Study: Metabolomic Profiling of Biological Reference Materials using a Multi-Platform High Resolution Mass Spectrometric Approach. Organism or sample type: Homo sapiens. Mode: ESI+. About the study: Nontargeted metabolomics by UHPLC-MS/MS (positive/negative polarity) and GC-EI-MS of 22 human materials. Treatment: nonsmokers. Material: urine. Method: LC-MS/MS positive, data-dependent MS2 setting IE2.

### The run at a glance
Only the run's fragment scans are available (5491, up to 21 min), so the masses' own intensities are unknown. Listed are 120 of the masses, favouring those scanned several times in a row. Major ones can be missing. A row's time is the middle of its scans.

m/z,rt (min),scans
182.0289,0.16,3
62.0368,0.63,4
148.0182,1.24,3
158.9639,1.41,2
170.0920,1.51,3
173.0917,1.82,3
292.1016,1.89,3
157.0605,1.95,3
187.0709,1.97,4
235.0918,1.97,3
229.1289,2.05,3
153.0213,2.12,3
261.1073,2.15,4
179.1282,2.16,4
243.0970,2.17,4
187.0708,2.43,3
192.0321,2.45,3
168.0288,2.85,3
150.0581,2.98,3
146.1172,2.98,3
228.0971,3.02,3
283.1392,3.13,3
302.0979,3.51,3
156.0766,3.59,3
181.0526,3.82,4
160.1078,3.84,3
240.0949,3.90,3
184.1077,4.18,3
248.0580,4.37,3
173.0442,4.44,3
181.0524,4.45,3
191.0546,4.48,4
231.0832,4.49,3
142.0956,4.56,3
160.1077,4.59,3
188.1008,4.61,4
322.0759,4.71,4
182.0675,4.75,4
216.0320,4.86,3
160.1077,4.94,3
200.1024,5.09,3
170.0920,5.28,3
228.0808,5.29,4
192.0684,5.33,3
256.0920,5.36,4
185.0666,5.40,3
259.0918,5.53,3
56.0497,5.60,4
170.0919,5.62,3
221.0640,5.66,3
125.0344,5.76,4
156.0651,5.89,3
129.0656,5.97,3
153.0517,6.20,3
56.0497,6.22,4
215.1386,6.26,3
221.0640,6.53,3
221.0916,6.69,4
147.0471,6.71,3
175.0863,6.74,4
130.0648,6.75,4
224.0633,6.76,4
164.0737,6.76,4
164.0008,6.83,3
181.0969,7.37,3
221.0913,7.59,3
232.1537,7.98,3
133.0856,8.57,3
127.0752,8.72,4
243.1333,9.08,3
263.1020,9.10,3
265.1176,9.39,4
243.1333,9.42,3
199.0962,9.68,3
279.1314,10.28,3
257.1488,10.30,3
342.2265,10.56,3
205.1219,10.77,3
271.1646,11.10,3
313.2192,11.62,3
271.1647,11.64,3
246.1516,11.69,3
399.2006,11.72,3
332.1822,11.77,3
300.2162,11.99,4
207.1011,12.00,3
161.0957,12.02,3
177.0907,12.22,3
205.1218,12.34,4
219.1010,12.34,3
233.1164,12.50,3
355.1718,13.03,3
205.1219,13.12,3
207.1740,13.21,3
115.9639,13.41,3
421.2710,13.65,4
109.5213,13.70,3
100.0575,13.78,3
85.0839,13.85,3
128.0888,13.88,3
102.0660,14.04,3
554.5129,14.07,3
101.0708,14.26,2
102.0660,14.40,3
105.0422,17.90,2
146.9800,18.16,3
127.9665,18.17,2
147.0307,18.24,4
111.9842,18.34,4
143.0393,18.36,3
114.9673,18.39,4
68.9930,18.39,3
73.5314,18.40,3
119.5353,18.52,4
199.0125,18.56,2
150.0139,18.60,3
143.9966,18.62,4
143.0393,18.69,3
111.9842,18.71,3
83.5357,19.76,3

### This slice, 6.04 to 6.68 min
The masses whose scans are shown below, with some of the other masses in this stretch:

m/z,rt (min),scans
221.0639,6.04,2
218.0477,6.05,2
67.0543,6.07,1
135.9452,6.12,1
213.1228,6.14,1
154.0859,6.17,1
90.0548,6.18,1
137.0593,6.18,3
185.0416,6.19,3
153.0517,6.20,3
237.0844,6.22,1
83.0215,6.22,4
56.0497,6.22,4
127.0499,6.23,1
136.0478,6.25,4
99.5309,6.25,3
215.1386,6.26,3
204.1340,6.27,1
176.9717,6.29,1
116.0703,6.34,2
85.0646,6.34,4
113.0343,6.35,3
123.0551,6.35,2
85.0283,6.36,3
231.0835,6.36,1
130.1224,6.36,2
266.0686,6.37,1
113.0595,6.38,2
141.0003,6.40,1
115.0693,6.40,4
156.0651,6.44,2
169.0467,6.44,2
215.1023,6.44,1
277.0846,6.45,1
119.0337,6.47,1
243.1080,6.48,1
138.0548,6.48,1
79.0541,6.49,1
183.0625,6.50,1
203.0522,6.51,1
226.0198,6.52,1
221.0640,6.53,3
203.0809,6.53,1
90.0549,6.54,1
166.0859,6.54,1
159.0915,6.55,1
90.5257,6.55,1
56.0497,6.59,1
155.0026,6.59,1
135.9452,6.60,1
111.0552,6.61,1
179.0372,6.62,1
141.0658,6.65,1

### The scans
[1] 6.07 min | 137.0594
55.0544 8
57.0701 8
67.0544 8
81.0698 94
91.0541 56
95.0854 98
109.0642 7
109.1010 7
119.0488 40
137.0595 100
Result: Composition C8H9O2+; not identified further.
Possible structures for C8H8O2 [M+H]+ (probability):
- 0.10 3-ethylcyclohexa-3,5-diene-1,2-dione, CCC1=CC=CC(=O)C1=O
- 0.06 4-ethylcyclohexa-3,5-diene-1,2-dione, CCC1=CC(=O)C(=O)C=C1
- 0.04 CC(O)=C1C=CC=CC1=O
- 0.04 2-hydroxy-3-methylcyclohepta-2,4,6-trien-1-one, Cc1ccccc(=O)c1O
- 0.76 none of these
Peak assignments:
- 55.0544 = C4H7+ (loss of C4H2O2)
- 67.0544 = C5H7+ (loss of C3H2O2)
- 81.0698 = C6H9+ (loss of C2O2)
- 91.0541 = C7H7+ (loss of CH2O2)
- 109.0642 = C7H9O+ (loss of CO)
- 119.0488 = C8H7O+ (loss of H2O)
- 137.0595 = precursor

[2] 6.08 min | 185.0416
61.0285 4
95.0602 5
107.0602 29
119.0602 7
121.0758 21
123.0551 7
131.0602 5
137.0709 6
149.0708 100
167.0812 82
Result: Tentative composition C6H10NaO5+. Another ion of the same compound would help confirm this. Some main peaks are unassigned, so the spectrum may be mixed.

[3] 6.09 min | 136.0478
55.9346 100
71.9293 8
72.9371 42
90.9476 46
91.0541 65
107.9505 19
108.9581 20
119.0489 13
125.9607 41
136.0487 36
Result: Likely inorganic or metal-containing ion.

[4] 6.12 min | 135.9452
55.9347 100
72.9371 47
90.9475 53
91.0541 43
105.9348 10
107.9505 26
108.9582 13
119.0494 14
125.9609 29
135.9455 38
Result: Likely inorganic or metal-containing ion.

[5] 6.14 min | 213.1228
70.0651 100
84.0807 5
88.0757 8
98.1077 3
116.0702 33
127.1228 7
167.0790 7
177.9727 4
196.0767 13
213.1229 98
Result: Tentatively Pro-Pro, O=C(O)C1CCCN1C(=O)C1CCCN1 or a related isomer (C10H16N2O3, [M+H]+).
Peak assignments:
- 70.0651 = C4H8N+
- 84.0807 = C5H10N+
- 88.0757 = C4H10NO+
- 116.0702 = C5H10NO2+ (loss of C5H7NO)
- 127.1228 = C7H15N2+ (loss of C3H2O3)
- 213.1229 = precursor

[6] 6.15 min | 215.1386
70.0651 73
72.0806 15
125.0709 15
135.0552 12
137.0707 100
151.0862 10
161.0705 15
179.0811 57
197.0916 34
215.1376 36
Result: Tentatively H-Pro-Val-OH, CC(C)C(NC(=O)C1CCCN1)C(=O)O or a related isomer (C10H18N2O3, [M+H]+). Likely class: Carboxylic acids and derivatives.
Possible structures for C10H18N2O3 [M+H]+ (probability):
- 0.35 H-Pro-Val-OH, CC(C)C(NC(=O)C1CCCN1)C(=O)O
- 0.65 none of these
Peak assignments:
- 70.0651 = C4H8N+
- 72.0806 = C4H10N+
- 125.0709 = C6H9N2O+ (loss of C4H10O2)
- 135.0552 = C7H7N2O+
- 137.0707 = C7H9N2O+
- 151.0862 = C8H11N2O+
- 215.1376 = precursor

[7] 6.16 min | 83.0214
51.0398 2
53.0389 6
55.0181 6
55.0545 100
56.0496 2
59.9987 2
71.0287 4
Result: Ion CH4N2NaO+, likely [M+Na]+ of CH4N2O; structure open.

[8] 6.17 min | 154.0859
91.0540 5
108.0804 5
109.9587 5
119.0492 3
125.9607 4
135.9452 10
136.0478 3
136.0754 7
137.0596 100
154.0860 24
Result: Composition C8H12NO2+; not identified further.
Peak assignments:
- 91.0540 = C7H7+ (loss of CH5NO2)
- 108.0804 = C7H10N+ (loss of CH2O2)
- 136.0754 = C8H10NO+ (loss of H2O)
- 137.0596 = C8H9O2+ (loss of NH3)
- 154.0860 = precursor

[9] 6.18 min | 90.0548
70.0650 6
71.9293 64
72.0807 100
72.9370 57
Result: Tentative composition C3H8NO2+. Some main peaks are unassigned, so the spectrum may be mixed.

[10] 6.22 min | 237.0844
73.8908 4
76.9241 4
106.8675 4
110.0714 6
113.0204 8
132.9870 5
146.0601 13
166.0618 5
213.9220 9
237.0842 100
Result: Tentative composition C9H14N2NaO4+. Another ion of the same compound would help confirm this.

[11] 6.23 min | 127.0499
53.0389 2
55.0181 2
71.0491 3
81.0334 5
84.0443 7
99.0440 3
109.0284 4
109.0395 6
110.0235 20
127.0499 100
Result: [M+H]+ of C5H6N2O2, probably Thymine, Cc1cnc(O)nc1O. Likely class: Diazines.
Possible structures for C5H6N2O2 [M+H]+ (probability):
- 0.89 Thymine, Cc1cnc(O)nc1O
- 0.11 none of these
Peak assignments:
- 53.0389 = C4H5+ (loss of CH2N2O2)
- 55.0181 = C3H3O+ (loss of C2H4N2O)
- 71.0491 = C4H7O+ (loss of CN2O)
- 84.0443 = C4H6NO+ (loss of HNCO)
- 109.0395 = C5H5N2O+ (loss of H2O)
- 110.0235 = C5H4NO2+ (loss of NH3)
- 127.0499 = precursor

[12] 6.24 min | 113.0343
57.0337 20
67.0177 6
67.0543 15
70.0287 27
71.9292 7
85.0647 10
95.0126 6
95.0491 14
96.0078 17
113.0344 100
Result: [M+H]+ of C4H4N2O2, probably Uracil, O=c1cc[nH]c(=O)[nH]1.

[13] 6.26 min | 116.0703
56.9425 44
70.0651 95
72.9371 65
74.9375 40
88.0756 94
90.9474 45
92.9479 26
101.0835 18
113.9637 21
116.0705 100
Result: [M+H]+ of C5H9NO2, probably Proline, O=C(O)C1CCCN1.

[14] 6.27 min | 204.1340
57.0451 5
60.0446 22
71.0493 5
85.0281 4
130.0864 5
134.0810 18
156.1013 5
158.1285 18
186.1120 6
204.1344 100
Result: Ion C8H18N3O3+, likely [M+H]+ of C8H17N3O3; structure open.
Possible structures for C8H17N3O3 [M+H]+ (probability):
- 0.11 CN=C(NC)NCCCC(O)C(=O)O (in silico)
- 0.89 none of these
Peak assignments:
- 57.0451 = C2H5N2+
- 60.0446 = C2H6NO+
- 71.0493 = C4H7O+
- 85.0281 = C4H5O2+
- 130.0864 = C6H12NO2+ (loss of C2H6N2O)
- 134.0810 = C5H12NO3+ (loss of C3H6N2)
- 158.1285 = C7H16N3O+ (loss of CH2O2)
- 204.1344 = precursor

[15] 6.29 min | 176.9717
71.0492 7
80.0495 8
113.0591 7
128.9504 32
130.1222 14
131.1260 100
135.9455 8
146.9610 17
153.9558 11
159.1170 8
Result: Likely inorganic or metal-containing ion. A better scan would help confirm this.

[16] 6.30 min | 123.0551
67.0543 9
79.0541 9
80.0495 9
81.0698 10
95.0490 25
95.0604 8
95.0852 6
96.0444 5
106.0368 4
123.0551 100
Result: Ion C6H7N2O+, likely [M+H]+ of C6H6N2O; structure open.

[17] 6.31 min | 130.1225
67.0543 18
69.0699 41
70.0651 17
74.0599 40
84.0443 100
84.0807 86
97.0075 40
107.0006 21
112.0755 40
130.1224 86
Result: Tentative composition C7H16NO+.

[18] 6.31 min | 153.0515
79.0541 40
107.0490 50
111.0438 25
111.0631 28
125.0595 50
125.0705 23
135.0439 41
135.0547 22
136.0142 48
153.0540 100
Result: Ion C8H9O3+, likely [M+H]+ of C8H8O3; structure open.

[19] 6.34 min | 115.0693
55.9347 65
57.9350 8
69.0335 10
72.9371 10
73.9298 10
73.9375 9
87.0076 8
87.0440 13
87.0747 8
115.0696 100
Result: Losses from the precursor: CO to 87.0747.

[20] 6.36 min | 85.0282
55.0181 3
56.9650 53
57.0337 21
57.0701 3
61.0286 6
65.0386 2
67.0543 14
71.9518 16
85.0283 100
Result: Ion C4H5O2+, likely [M+H]+ of C4H4O2; structure open.

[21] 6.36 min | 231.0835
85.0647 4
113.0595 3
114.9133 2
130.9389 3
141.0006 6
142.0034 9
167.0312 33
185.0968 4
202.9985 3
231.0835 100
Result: Ion C8H16NaO6+, likely [M+Na]+ of C8H16O6; structure open.
Peak assignments:
- 85.0647 = C5H9O+
- 113.0595 = C6H9O2+
- 231.0835 = precursor

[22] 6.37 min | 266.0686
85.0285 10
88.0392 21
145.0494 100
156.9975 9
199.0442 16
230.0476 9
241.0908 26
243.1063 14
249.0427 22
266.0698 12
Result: Ion C9H16NO6S+, likely [M+H]+ of C9H15NO6S; structure open.
Possible structures for C9H15NO6S [M+H]+ (probability):
- 0.12 NC(CSC(CCC(=O)O)CC(=O)O)C(=O)O (in silico)
- 0.03 NC(CSCC(CCC(=O)O)C(=O)O)C(=O)O (in silico)
- 0.85 none of these
Peak assignments:
- 85.0285 = C4H5O2+
- 88.0392 = C3H6NO2+
- 145.0494 = C6H9O4+
- 230.0476 = C9H12NO4S+ (loss of 2 H2O)
- 249.0427 = C9H13O6S+ (loss of NH3)
- 266.0698 = precursor

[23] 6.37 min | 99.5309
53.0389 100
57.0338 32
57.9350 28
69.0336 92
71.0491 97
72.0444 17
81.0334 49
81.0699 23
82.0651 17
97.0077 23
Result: Not annotated.

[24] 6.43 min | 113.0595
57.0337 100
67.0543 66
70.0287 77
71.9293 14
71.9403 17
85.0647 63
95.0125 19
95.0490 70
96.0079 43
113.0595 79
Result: Composition C6H9O2+; not identified further.
Peak assignments:
- 57.0337 = C3H5O+ (loss of C3H4O)
- 67.0543 = C5H7+ (loss of CH2O2)
- 85.0647 = C5H9O+ (loss of CO)
- 95.0490 = C6H7O+ (loss of H2O)
- 113.0595 = precursor

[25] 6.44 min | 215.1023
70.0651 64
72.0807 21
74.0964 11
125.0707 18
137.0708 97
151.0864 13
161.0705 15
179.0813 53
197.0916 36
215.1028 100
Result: Ion C9H15N2O4+, likely [M+H]+ of C9H14N2O4; structure open. Likely class: Diazines.
Possible structures for C9H14N2O4 [M+H]+ (probability):
- 0.21 1-(5-methylpyrazin-2-yl)butane-1,2,3,4-tetrol, Cc1cnc(C(O)C(O)C(O)CO)cn1
- 0.15 1-(6-methylpyrazin-2-yl)butane-1,2,3,4-tetrol, Cc1cncc(C(O)C(O)C(O)CO)n1
- 0.03 1-(5-methylpyridazin-4-yl)butane-1,2,3,4-tetrol, Cc1cnncc1C(O)C(O)C(O)CO
- 0.03 Cc1nccnc1C(O)C(O)C(O)CO (in silico)
- 0.58 none of these
Peak assignments:
- 70.0651 = C4H8N+
- 72.0807 = C4H10N+
- 74.0964 = C4H12N+
- 125.0707 = C6H9N2O+ (loss of C3H6O3)
- 137.0708 = C7H9N2O+ (loss of C2H6O3)
- 151.0864 = C8H11N2O+ (loss of CH2O2 + H2O)
- 161.0705 = C9H9N2O+ (loss of 3 H2O)
- 179.0813 = C9H11N2O2+ (loss of 2 H2O)
- 197.0916 = C9H13N2O3+ (loss of H2O)
- 215.1028 = precursor

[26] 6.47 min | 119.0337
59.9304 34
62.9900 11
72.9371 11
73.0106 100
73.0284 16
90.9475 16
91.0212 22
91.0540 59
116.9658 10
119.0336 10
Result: Ion C4H7O4+, likely [M+H]+ of C4H6O4; structure open. Some main peaks are unassigned, so the spectrum may be mixed.

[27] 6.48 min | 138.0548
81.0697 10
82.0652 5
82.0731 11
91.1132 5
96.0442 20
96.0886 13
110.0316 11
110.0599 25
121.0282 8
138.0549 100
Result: Composition C7H8NO2+; not identified further.
Peak assignments:
- 82.0652 = C5H8N+ (loss of C2O2)
- 96.0442 = C5H6NO+ (loss of C2H2O)
- 110.0599 = C6H8NO+ (loss of CO)
- 121.0282 = C7H5O2+ (loss of NH3)
- 138.0549 = precursor

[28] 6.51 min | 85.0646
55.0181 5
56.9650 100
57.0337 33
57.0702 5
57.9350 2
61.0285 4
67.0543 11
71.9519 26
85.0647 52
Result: Ion C5H9O+, likely [M+H]+ of C5H8O; structure open.

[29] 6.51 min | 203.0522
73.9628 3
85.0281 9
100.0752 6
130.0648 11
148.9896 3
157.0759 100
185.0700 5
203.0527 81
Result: Low-mass fragments fit 157.0759 C10H9N2+, 130.0648 C9H8N+.

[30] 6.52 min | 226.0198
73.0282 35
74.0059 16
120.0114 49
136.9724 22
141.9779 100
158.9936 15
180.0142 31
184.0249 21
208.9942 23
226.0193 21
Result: Ion C6H12NO4S2+, likely [M+H]+ of C6H11NO4S2; structure open. Likely class: Carboxylic acids and derivatives.
Possible structures for C6H11NO4S2 [M+H]+ (probability):
- 0.20 2-amino-3-(2-formyloxyethyldisulfanyl)propanoic acid, NC(CSSCCOC=O)C(=O)O
- 0.18 2-amino-3-(2-carboxyethyldisulfanyl)propanoic acid, NC(CSSCCC(=O)O)C(=O)O (in silico)
- 0.05 2-amino-3-(1-carboxyethyldisulfanyl)propanoic acid, CC(SSCC(N)C(=O)O)C(=O)O
- 0.57 none of these
Peak assignments:
- 73.0282 = C3H5O2+
- 74.0059 = C2H4NS+
- 120.0114 = C3H6NO2S+
- 136.9724 = C3H5O2S2+ (loss of C3H7NO2)
- 141.9779 = C5H4NS2+
- 180.0142 = C5H10NO2S2+ (loss of CH2O2)
- 208.9942 = C6H9O4S2+ (loss of NH3)
- 226.0193 = precursor

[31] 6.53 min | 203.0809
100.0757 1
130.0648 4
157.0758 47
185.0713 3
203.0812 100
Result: Composition C11H11N2O2+; not identified further.
Peak assignments:
- 130.0648 = C9H8N+ (loss of C2H3NO2)
- 157.0758 = C10H9N2+ (loss of CH2O2)
- 185.0713 = C11H9N2O+ (loss of H2O)
- 203.0812 = precursor

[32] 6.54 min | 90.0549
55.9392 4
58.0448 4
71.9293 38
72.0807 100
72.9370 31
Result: Tentative composition C3H8NO2+. Some main peaks are unassigned, so the spectrum may be mixed.

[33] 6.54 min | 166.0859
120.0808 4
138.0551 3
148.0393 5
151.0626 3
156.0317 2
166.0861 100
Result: Ion C9H12NO2+, likely [M+H]+ of C9H11NO2; structure open.
Peak assignments:
- 120.0808 = C8H10N+ (loss of CH2O2)
- 138.0551 = C7H8NO2+ (loss of C2H4)
- 151.0626 = C8H9NO2+•
- 166.0861 = precursor

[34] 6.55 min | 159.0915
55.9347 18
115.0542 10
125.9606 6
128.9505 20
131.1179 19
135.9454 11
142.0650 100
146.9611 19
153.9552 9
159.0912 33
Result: Ion C10H11N2+, likely [M+H]+ of C10H10N2; structure open.
Peak assignments:
- 115.0542 = C9H7+ (loss of CH4N2)
- 142.0650 = C10H8N+ (loss of NH3)
- 159.0912 = precursor

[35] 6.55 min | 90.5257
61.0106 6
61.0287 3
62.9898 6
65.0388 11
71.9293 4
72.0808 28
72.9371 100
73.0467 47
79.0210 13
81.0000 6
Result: No confident match or formula.

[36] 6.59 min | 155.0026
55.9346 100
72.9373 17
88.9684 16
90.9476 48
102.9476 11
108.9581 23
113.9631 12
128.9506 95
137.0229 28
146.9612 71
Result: Likely inorganic or metal-containing ion.

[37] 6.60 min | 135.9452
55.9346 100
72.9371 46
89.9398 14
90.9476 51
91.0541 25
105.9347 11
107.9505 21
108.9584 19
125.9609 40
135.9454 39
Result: Likely inorganic or metal-containing ion.

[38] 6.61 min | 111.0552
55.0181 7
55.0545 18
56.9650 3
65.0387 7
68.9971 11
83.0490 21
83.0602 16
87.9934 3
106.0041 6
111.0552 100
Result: Composition C5H7N2O+; not identified further.

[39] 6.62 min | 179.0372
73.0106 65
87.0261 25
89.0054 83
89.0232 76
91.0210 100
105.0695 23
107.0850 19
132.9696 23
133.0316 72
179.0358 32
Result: Ion C6H11O4S+, likely [M+H]+ of C6H10O4S; structure open.
Possible structures for C6H10O4S [M+H]+ (probability):
- 0.39 Thiobispropanoic acid, O=C(O)CCSCCC(=O)O
- 0.61 none of these
Peak assignments:
- 73.0106 = C3H5S+
- 87.0261 = C4H7S+ (loss of C2H4O4)
- 89.0054 = C3H5OS+ (loss of C3H6O3)
- 89.0232 = C3H5O3+ (loss of C3H6OS)
- 91.0210 = C3H7OS+ (loss of C3H4O3)
- 133.0316 = C5H9O2S+ (loss of CH2O2)
- 179.0358 = precursor

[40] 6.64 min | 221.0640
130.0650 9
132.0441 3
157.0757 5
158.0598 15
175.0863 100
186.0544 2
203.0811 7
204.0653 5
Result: Composition C7H10N4NaO3+; not identified further. Another ion of the same compound would help confirm this. Some main peaks are unassigned, so the spectrum may be mixed.

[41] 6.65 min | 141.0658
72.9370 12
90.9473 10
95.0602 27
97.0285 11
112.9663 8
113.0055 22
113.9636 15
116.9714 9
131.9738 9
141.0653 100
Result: Ion C6H9N2O2+, likely [M+H]+ of C6H8N2O2; structure open.

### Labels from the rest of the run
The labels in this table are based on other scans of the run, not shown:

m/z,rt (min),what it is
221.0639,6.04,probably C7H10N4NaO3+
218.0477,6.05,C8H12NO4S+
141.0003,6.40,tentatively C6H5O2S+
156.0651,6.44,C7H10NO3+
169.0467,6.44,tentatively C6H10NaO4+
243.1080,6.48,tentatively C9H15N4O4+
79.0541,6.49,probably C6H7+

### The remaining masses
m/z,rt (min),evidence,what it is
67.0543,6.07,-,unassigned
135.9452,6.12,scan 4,probably an inorganic or metal-containing ion
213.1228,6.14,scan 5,"tentatively Pro-Pro or an isomer, C10H16N2O3 [M+H]+"
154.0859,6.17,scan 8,C8H12NO2+
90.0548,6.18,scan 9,tentatively C3H8NO2+ (the spectrum may be mixed)
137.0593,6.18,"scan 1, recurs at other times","C8H9O2+ (perhaps background, or a peak's tail)"
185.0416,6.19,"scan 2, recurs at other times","tentatively C6H10NaO5+ (the spectrum may be mixed) (perhaps background, or a peak's tail)"
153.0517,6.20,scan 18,probably C8H8O3 [M+H]+
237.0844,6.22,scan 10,tentatively C9H14N2NaO4+
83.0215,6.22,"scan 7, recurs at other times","probably CH4N2O [M+Na]+ (perhaps background, or a peak's tail)"
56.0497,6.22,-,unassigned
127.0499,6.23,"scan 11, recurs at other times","likely Thymine, C5H6N2O2 [M+H]+ (perhaps background, or a peak's tail)"
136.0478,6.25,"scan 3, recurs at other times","probably an inorganic or metal-containing ion (perhaps background, or a peak's tail)"
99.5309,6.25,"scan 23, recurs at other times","unassigned (perhaps background, or a peak's tail)"
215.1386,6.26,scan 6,"tentatively H-Pro-Val-OH or an isomer, C10H18N2O3 [M+H]+"
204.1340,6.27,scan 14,probably C8H17N3O3 [M+H]+
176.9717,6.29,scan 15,probably an inorganic or metal-containing ion
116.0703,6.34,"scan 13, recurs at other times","likely Proline, C5H9NO2 [M+H]+ (perhaps background, or a peak's tail)"
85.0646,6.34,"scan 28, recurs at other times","probably C5H8O [M+H]+ (perhaps background, or a peak's tail)"
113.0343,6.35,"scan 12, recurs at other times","likely Uracil, C4H4N2O2 [M+H]+ (perhaps background, or a peak's tail)"
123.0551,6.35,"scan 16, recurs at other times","probably C6H6N2O [M+H]+ (perhaps background, or a peak's tail)"
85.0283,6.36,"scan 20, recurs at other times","probably C4H4O2 [M+H]+ (perhaps background, or a peak's tail)"
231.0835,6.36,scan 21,probably C8H16O6 [M+Na]+
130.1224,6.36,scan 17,tentatively C7H16NO+
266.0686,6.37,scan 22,probably C9H15NO6S [M+H]+
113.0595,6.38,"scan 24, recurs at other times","C6H9O2+ (perhaps background, or a peak's tail)"
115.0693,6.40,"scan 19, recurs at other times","unassigned (perhaps background, or a peak's tail)"
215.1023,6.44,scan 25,probably C9H14N2O4 [M+H]+
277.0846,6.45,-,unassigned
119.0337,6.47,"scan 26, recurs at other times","probably C4H6O4 [M+H]+ (the spectrum may be mixed) (perhaps background, or a peak's tail)"
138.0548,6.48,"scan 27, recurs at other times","C7H8NO2+ (perhaps background, or a peak's tail)"
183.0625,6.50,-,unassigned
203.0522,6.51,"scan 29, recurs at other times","unassigned (perhaps background, or a peak's tail)"
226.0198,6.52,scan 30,probably C6H11NO4S2 [M+H]+
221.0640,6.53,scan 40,probably C7H10N4NaO3+ (the spectrum may be mixed)
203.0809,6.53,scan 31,C11H11N2O2+
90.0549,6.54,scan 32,tentatively C3H8NO2+ (the spectrum may be mixed)
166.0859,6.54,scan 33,probably C9H11NO2 [M+H]+
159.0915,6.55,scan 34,probably C10H10N2 [M+H]+
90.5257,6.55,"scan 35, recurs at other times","unassigned (perhaps background, or a peak's tail)"
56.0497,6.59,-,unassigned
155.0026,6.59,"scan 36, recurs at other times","probably an inorganic or metal-containing ion (perhaps background, or a peak's tail)"
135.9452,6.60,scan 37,probably an inorganic or metal-containing ion
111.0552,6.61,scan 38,probably C5H7N2O+
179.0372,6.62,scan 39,probably C6H10O4S [M+H]+
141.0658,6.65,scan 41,probably C6H8N2O2 [M+H]+